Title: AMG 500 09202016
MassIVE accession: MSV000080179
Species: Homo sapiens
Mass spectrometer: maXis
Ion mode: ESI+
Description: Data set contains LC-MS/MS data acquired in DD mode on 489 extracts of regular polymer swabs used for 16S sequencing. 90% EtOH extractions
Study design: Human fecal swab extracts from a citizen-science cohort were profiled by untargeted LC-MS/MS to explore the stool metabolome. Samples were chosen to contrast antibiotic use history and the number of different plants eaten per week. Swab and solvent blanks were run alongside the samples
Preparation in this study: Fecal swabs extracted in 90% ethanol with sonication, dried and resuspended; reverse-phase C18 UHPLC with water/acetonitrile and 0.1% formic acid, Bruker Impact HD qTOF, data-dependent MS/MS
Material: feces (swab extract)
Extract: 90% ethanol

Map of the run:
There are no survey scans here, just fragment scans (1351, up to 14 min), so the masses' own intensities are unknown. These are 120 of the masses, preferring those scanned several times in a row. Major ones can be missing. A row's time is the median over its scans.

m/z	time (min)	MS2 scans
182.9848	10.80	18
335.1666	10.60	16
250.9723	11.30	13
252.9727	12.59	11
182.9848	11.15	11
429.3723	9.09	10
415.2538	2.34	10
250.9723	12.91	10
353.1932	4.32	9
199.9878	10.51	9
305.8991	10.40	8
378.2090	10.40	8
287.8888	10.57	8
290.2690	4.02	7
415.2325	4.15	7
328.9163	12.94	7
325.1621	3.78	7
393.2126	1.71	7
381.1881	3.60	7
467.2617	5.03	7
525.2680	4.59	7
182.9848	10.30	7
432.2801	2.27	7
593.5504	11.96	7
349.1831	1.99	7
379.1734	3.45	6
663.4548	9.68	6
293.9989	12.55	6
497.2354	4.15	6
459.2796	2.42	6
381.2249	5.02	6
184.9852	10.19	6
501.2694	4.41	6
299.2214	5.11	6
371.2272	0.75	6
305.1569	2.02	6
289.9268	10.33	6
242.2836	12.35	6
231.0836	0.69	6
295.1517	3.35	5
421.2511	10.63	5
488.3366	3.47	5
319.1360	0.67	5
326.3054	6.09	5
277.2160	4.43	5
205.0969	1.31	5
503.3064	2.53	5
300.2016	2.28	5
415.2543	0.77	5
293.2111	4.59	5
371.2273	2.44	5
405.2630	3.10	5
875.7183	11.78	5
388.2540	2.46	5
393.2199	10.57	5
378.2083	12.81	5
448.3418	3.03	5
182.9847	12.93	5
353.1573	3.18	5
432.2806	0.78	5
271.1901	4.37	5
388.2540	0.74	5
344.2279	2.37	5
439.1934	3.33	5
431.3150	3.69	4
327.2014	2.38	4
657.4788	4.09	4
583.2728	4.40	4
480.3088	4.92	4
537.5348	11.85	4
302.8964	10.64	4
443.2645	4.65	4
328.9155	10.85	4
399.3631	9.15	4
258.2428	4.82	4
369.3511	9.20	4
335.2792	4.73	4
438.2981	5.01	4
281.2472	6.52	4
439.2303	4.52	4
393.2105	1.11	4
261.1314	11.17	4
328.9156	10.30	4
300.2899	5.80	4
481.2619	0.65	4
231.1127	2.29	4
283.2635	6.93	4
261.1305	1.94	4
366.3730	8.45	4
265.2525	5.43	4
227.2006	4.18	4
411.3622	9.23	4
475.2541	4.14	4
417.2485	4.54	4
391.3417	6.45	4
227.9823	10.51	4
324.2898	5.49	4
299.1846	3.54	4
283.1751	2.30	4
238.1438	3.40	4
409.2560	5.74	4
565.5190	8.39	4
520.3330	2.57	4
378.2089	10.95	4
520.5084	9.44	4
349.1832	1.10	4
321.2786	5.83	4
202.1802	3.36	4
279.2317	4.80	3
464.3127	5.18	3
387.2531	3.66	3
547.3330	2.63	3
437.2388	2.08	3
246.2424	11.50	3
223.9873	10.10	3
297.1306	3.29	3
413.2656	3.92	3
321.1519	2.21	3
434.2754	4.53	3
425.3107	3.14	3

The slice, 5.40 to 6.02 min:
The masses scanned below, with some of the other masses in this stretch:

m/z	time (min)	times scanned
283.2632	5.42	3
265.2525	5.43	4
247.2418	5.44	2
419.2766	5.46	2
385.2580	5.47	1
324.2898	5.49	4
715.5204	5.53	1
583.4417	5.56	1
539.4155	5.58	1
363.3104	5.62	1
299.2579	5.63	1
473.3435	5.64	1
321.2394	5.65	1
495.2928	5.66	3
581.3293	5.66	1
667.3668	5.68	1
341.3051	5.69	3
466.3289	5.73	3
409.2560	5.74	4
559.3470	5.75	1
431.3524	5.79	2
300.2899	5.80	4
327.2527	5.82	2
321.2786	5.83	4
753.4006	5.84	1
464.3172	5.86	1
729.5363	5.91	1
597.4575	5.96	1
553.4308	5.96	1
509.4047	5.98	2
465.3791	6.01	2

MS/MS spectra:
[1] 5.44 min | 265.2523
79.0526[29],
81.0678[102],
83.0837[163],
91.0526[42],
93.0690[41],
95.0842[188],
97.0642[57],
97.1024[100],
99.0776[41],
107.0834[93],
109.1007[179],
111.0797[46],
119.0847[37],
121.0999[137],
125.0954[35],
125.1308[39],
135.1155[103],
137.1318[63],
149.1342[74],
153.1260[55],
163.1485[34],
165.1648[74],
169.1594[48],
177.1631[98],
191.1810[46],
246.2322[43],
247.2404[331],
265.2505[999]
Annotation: Composition C18H33O+; not identified further. This scan alone may not settle the call. (p = 0.98).
Peaks: 93.0690 C7H9+; 95.0842 C7H11+; 97.0642 C6H9O+; 109.1007 C8H13+; 111.0797 C7H11O+; 119.0847 C9H11+; 121.0999 C9H13+; 125.0954 C8H13O+; 135.1155 C10H15+; 137.1318 C10H17+; 153.1260 C10H17O+; 163.1485 C12H19+; 177.1631 C13H21+ (C5H12O lost); 247.2404 C18H31+ (H2O lost); 265.2505 precursor

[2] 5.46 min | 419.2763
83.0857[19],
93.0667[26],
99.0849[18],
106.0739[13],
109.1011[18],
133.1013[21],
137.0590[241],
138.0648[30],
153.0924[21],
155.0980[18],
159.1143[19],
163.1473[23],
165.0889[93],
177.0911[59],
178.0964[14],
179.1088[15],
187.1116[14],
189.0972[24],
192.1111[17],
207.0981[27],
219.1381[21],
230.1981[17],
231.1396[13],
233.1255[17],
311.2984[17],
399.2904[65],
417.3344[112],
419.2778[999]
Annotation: Ion C23H40NaO5+, likely [M+Na]+ of C23H40O5; structure open. Another ion of the same compound would help confirm this. (p = 0.89).
Peaks: 83.0857 C6H11+; 109.1011 C8H13+; 133.1013 C10H13+; 137.0590 C8H9O2+; 163.1473 C12H19+; 165.0889 C8H14NaO2+; 177.0911 C11H13O2+; 187.1116 C13H15O+; 207.0981 C10H16NaO3+; 219.1381 C14H19O2+; 419.2778 precursor

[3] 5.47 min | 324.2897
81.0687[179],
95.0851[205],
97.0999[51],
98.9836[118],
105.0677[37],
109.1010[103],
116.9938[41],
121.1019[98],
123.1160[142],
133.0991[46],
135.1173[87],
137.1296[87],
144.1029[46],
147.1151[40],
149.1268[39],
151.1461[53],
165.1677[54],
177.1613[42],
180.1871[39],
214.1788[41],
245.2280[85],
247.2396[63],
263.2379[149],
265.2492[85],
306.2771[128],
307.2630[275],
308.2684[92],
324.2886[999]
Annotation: Composition C20H38NO2+; not identified further. This scan alone may not settle the call.

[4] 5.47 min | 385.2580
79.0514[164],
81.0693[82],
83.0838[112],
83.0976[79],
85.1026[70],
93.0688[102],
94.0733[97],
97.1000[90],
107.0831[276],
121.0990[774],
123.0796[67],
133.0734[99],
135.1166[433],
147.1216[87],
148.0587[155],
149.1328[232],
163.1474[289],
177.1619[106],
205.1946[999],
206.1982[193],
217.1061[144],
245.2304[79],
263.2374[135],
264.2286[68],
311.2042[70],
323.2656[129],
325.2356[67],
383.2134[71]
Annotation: Composition C21H37O6+; not identified further. (p = 0.94).
Peaks: 81.0693 C6H9+; 93.0688 C7H9+; 97.1000 C7H13+; 123.0796 C8H11O+; 135.1166 C10H15+; 149.1328 C11H17+; 163.1474 C12H19+; 205.1946 C15H25+; 217.1061 C10H17O5+; 325.2356 C19H33O4+ (C2H4O2 lost)

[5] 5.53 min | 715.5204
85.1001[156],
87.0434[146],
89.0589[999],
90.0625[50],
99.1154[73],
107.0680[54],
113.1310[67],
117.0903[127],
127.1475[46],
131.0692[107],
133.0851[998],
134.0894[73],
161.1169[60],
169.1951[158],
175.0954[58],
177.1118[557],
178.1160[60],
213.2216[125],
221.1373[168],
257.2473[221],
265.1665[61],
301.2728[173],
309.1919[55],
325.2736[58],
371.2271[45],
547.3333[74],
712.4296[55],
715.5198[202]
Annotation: Ion C36H75O13+, likely [M+H]+ of C36H74O13; structure open. (p = 0.94). Class: Organooxygen compounds.
Peaks: 85.1001 C6H13+; 87.0434 C4H7O2+; 89.0589 C4H9O2+; 117.0903 C6H13O2+; 127.1475 C9H19+; 131.0692 C6H11O3+; 133.0851 C6H13O3+; 161.1169 C8H17O3+; 169.1951 C12H25+; 175.0954 C8H15O4+; 177.1118 C8H17O4+; 221.1373 C10H21O5+; 257.2473 C16H33O2+; 301.2728 C18H37O3+; 325.2736 C20H37O3+; 371.2271 C16H35O9+; 715.5198 precursor

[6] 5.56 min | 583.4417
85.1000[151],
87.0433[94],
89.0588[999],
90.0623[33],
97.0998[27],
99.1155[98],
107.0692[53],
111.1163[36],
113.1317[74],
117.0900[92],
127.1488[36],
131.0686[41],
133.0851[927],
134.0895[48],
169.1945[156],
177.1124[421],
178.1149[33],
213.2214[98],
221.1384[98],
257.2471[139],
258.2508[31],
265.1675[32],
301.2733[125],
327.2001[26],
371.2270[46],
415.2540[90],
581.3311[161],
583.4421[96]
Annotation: Tentatively Polidocanol, CCCCCCCCCCCCOCCOCCOCCOCCOCCOCCOCCOCCOCCO or a related isomer (C30H62O10, [M+H]+). (p = 0.58). Class: Organooxygen compounds.
Peaks: 85.1000 C6H13+; 87.0433 C4H7O2+; 89.0588 C4H9O2+; 99.1155 C7H15+; 107.0692 C4H11O3+; 113.1317 C8H17+; 117.0900 C6H13O2+; 133.0851 C6H13O3+; 169.1945 C12H25+; 177.1124 C8H17O4+; 213.2214 C14H29O+; 221.1384 C10H21O5+; 257.2471 C16H33O2+; 301.2733 C18H37O3+; 371.2270 C16H35O9+; 583.4421 precursor

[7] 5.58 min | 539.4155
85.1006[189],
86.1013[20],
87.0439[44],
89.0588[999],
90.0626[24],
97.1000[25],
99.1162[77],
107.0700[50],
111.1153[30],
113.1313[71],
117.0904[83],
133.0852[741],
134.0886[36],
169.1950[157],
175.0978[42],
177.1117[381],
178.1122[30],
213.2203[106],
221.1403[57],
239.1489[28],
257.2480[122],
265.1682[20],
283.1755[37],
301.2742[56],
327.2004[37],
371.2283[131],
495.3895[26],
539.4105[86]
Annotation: Tentatively Octaethylene glycol monododecyl ether, CCCCCCCCCCCCOCCOCCOCCOCCOCCOCCOCCOCCO or a related isomer (C28H58O9, [M+H]+). (p = 0.50). Class: Organooxygen compounds.
Peaks: 85.1006 C6H13+; 87.0439 C4H7O2+; 89.0588 C4H9O2+; 99.1162 C7H15+; 107.0700 C4H11O3+; 113.1313 C8H17+; 117.0904 C6H13O2+; 133.0852 C6H13O3+; 169.1950 C12H25+; 177.1117 C8H17O4+; 213.2203 C14H29O+; 539.4105 precursor

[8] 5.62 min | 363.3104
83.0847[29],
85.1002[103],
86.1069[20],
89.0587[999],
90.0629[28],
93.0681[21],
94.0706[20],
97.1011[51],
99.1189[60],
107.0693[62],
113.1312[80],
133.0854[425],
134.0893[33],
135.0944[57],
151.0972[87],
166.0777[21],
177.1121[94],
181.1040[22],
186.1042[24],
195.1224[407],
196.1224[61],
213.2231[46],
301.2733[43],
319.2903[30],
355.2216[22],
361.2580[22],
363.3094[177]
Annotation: Tentatively 3,6,9,12-Tetraoxatetracosan-1-ol, CCCCCCCCCCCCOCCOCCOCCOCCO or a related isomer (C20H42O5, [M+H]+). (p = 0.57). Class: Organooxygen compounds.
Chance of each structure for C20H42O5 [M+H]+: 3,6,9,12-Tetraoxatetracosan-1-ol, CCCCCCCCCCCCOCCOCCOCCOCCO 40%; none of these 60%
Peaks: 85.1002 C6H13+; 97.1011 C7H13+; 107.0693 C4H11O3+; 113.1312 C8H17+; 195.1224 C8H19O5+; 301.2733 C18H37O3+ (C2H6O2 lost); 363.3094 precursor

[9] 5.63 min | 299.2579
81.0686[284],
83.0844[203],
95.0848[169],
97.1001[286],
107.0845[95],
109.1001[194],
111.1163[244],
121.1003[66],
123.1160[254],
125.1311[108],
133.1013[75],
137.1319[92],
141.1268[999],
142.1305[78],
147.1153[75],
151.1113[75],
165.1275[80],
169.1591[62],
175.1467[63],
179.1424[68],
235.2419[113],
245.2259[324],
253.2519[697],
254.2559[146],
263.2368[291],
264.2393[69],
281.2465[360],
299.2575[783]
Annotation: Composition C18H35O3+; not identified further. (p = 1.00). Class: Fatty Acyls.
Peaks: 81.0686 C6H9+; 83.0844 C6H11+; 95.0848 C7H11+; 97.1001 C7H13+; 107.0845 C8H11+; 109.1001 C8H13+; 111.1163 C8H15+; 121.1003 C9H13+; 123.1160 C9H15+; 125.1311 C9H17+; 133.1013 C10H13+; 137.1319 C10H17+; 141.1268 C9H17O+; 151.1113 C10H15O+; 169.1591 C11H21O+; 235.2419 C17H31+ (CH2O2 + H2O lost); 245.2259 C18H29+ (3 H2O lost); 253.2519 C17H33O+ (CH2O2 lost); 263.2368 C18H31O+ (2 H2O lost); 281.2465 C18H33O2+ (H2O lost); 299.2575 precursor

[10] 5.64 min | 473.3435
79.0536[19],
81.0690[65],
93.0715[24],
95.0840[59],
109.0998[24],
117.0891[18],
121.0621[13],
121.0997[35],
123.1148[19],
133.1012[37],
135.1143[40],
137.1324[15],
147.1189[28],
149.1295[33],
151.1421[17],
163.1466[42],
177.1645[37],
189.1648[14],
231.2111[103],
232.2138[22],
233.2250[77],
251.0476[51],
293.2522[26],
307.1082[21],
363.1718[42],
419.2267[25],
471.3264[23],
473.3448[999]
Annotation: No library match. No confident formula. Small ions: 137.1324 C10H17+, 133.1012 C10H13+, 79.0536 C6H7+.

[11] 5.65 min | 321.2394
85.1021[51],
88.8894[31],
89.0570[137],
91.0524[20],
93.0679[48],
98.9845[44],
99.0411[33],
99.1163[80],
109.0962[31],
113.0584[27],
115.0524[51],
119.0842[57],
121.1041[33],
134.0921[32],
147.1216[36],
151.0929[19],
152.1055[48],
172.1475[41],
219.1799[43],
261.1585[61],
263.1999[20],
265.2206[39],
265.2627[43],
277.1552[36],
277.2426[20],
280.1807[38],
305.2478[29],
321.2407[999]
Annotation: Composition C18H34NaO3+; not identified further. Another ion of the same compound would help confirm this.

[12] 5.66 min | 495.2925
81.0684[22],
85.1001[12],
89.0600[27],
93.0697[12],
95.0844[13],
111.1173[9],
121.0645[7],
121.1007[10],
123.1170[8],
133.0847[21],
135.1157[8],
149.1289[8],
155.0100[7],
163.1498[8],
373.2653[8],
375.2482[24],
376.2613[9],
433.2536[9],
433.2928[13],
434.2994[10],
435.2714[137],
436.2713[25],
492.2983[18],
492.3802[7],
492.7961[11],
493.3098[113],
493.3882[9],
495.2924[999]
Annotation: Composition C25H44NaO8+; not identified further. This scan alone may not settle the call. (p = 0.90).
Peaks: 85.1001 C6H13+; 89.0600 C4H9O2+; 93.0697 C7H9+; 95.0844 C7H11+; 111.1173 C8H15+; 121.0645 C8H9O+; 121.1007 C9H13+; 123.1170 C9H15+; 133.0847 C6H13O3+; 135.1157 C10H15+; 375.2482 C21H36NaO4+; 433.2536 C23H38NaO6+ (C2H6O2 lost); 435.2714 C23H40NaO6+ (C2H4O2 lost); 495.2924 precursor

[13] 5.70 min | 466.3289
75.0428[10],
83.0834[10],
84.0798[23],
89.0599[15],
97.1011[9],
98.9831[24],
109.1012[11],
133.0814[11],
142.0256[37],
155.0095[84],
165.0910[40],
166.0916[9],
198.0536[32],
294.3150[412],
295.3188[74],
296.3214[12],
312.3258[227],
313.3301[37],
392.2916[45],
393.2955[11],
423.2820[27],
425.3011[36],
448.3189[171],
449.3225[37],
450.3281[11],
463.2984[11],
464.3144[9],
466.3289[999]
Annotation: Ion C23H49NO6P+, likely [M+H]+ of C23H48NO6P; structure open. (p = 0.96). Class: Glycerophospholipids.
Peaks: 84.0798 C5H10N+; 98.9831 H4O4P+; 142.0256 C2H9NO4P+; 155.0095 C3H8O5P+; 165.0910 C10H13O2+; 294.3150 C20H40N+; 312.3258 C20H42NO+; 392.2916 C20H43NO4P+ (C3H6O2 lost); 425.3011 C21H46O6P+ (C2H3N lost); 466.3289 precursor

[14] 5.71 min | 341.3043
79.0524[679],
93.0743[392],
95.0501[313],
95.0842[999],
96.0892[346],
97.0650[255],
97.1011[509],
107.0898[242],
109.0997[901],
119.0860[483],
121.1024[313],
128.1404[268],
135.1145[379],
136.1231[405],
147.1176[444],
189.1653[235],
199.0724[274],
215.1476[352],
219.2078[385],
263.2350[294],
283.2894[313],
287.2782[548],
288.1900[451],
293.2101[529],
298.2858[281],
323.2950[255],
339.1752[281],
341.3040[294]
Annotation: Best ion formula, uncertain: C21H41O3+. Much of the strong signal is not assigned to this ion.

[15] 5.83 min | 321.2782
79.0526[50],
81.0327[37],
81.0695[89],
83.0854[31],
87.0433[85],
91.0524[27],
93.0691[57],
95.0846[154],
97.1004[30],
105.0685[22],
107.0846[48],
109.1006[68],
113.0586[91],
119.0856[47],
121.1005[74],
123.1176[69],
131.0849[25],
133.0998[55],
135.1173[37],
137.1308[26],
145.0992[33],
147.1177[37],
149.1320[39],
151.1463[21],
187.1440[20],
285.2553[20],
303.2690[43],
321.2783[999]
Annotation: Composition C21H37O2+; not identified further. (p = 1.00).
Peaks: 81.0327 C5H5O+; 81.0695 C6H9+; 83.0854 C6H11+; 87.0433 C4H7O2+; 93.0691 C7H9+; 95.0846 C7H11+; 97.1004 C7H13+; 107.0846 C8H11+; 109.1006 C8H13+; 113.0586 C6H9O2+; 119.0856 C9H11+; 121.1005 C9H13+; 131.0849 C10H11+; 133.0998 C10H13+; 135.1173 C10H15+; 149.1320 C11H17+; 321.2783 precursor

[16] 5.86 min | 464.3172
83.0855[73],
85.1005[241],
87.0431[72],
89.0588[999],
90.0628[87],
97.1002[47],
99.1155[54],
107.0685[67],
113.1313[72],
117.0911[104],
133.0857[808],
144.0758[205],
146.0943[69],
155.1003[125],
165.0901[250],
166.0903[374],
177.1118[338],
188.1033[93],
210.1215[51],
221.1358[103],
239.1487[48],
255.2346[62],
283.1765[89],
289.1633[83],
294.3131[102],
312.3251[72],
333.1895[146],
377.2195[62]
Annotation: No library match. No confident formula. Small ions: 144.0758 C5H10N3O2+, 133.0857 C6H13O3+, 117.0911 C6H13O2+, 85.1005 C6H13+, 83.0855 C6H11+.

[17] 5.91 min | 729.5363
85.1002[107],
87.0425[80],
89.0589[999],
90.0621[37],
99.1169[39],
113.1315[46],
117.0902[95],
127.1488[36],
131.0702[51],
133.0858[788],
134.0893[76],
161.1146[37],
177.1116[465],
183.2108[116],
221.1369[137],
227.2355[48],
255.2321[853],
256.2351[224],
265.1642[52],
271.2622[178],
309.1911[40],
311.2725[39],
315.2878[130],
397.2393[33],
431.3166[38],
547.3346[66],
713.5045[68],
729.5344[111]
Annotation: Ion C37H77O13+, likely [M+H]+ of C37H76O13; structure open. (p = 0.72). Class: Organooxygen compounds.
Peaks: 85.1002 C6H13+; 89.0589 C4H9O2+; 113.1315 C8H17+; 117.0902 C6H13O2+; 131.0702 C6H11O3+; 133.0858 C6H13O3+; 177.1116 C8H17O4+; 183.2108 C13H27+; 221.1369 C10H21O5+; 227.2355 C15H31O+; 265.1642 C12H25O6+; 271.2622 C17H35O2+; 315.2878 C19H39O3+; 713.5045 C36H73O13+ (CH4 lost); 729.5344 precursor

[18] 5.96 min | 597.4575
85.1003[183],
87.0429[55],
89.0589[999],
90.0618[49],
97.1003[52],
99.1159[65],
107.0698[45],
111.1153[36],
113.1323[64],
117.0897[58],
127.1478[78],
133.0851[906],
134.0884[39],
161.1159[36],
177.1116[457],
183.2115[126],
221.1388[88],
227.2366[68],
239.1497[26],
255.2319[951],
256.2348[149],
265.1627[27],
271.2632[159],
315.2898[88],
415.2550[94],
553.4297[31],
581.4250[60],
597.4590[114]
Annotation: Ion C31H65O10+, likely [M+H]+ of C31H64O10; structure open. (p = 0.91). Class: Organooxygen compounds.
Chance of each structure for C31H64O10 [M+H]+: CCCCCCCCCCCCCOCCOCCOCCOCCOCCOCCOCCOCCOCCO 19%; CC(C)CCCCCCCCCCOCCOCCOCCOCCOCCOCCOCCOCCOCCO 5%; CCCCCCCCCCC(C)COCCOCCOCCOCCOCCOCCOCCOCCOCCO 4%; none of these 72%
Peaks: 85.1003 C6H13+; 87.0429 C4H7O2+; 89.0589 C4H9O2+; 97.1003 C7H13+; 99.1159 C7H15+; 107.0698 C4H11O3+; 113.1323 C8H17+; 117.0897 C6H13O2+; 127.1478 C9H19+; 133.0851 C6H13O3+; 177.1116 C8H17O4+; 227.2366 C15H31O+; 255.2319 C16H31O2+; 271.2632 C17H35O2+; 581.4250 C30H61O10+ (CH4 lost); 597.4590 precursor

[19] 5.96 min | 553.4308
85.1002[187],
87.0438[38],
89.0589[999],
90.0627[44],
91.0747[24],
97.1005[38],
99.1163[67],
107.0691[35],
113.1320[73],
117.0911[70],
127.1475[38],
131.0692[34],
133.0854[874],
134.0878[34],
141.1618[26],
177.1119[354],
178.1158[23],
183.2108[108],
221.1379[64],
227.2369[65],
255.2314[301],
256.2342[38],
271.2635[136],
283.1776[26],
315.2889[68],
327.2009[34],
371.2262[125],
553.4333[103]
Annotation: Ion C29H61O9+, likely [M+H]+ of C29H60O9; structure open. (p = 0.87). Class: Organooxygen compounds.
Chance of each structure for C29H60O9 [M+H]+: CCCCCCCCCCCCCOCCOCCOCCOCCOCCOCCOCCOCCO 28%; none of these 72%
Peaks: 85.1002 C6H13+; 89.0589 C4H9O2+; 99.1163 C7H15+; 113.1320 C8H17+; 117.0911 C6H13O2+; 133.0854 C6H13O3+; 177.1119 C8H17O4+; 183.2108 C13H27+; 221.1379 C10H21O5+; 227.2369 C15H31O+; 255.2314 C16H31O2+; 315.2889 C19H39O3+; 371.2262 C16H35O9+; 553.4333 precursor

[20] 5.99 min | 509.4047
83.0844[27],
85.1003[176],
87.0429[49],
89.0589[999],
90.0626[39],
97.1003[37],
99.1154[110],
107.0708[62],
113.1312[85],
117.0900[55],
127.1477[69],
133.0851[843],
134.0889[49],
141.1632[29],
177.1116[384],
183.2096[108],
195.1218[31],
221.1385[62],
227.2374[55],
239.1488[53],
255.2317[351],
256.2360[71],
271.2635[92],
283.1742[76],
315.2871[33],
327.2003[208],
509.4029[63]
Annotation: Ion C27H57O8+, likely [M+H]+ of C27H56O8; structure open. (p = 0.94). Class: Organooxygen compounds.
Chance of each structure for C27H56O8 [M+H]+: CCCCCCCCCCCCCOCCOCCOCCOCCOCCOCCOCCO 20%; CC(C)CCCCCCCCCCOCCOCCOCCOCCOCCOCCOCCO 5%; none of these 75%
Peaks: 85.1003 C6H13+; 87.0429 C4H7O2+; 107.0708 C4H11O3+; 113.1312 C8H17+; 117.0900 C6H13O2+; 127.1477 C9H19+; 183.2096 C13H27+; 239.1488 C10H23O6+; 255.2317 C16H31O2+; 283.1742 C12H27O7+; 327.2003 C14H31O8+; 509.4029 precursor

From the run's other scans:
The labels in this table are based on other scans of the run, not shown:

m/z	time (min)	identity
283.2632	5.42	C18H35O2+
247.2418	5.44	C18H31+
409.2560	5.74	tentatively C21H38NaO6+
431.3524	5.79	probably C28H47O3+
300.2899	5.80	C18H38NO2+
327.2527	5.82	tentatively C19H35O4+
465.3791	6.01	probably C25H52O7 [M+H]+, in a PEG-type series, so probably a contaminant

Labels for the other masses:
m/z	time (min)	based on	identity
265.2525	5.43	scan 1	probably C18H33O+
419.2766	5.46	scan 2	probably C23H40O5 [M+Na]+
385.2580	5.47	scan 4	C21H37O6+
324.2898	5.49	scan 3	probably C20H38NO2+
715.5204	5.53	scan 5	probably C36H74O13 [M+H]+
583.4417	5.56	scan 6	tentatively Polidocanol or an isomer, C30H62O10 [M+H]+, usually a lab contaminant
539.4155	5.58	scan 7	tentatively Octaethylene glycol monododecyl ether or an isomer, C28H58O9 [M+H]+, usually a lab contaminant
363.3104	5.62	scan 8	tentatively 3,6,9,12-Tetraoxatetracosan-1-ol or an isomer, C20H42O5 [M+H]+, usually a lab contaminant
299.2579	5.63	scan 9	C18H35O3+
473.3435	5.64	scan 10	not assigned
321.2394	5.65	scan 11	probably C18H34NaO3+
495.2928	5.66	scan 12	probably C25H44NaO8+
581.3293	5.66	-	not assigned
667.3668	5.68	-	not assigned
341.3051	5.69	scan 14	tentatively C21H41O3+ (the spectrum may be mixed)
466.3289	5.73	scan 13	probably C23H48NO6P [M+H]+
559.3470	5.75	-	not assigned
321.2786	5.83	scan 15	C21H37O2+
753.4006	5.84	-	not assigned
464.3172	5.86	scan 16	not assigned
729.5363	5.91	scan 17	probably C37H76O13 [M+H]+
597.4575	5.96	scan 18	probably C31H64O10 [M+H]+, in a PEG-type series, so probably a contaminant
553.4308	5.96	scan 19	probably C29H60O9 [M+H]+, in a PEG-type series, so probably a contaminant
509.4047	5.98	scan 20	probably C27H56O8 [M+H]+, in a PEG-type series, so probably a contaminant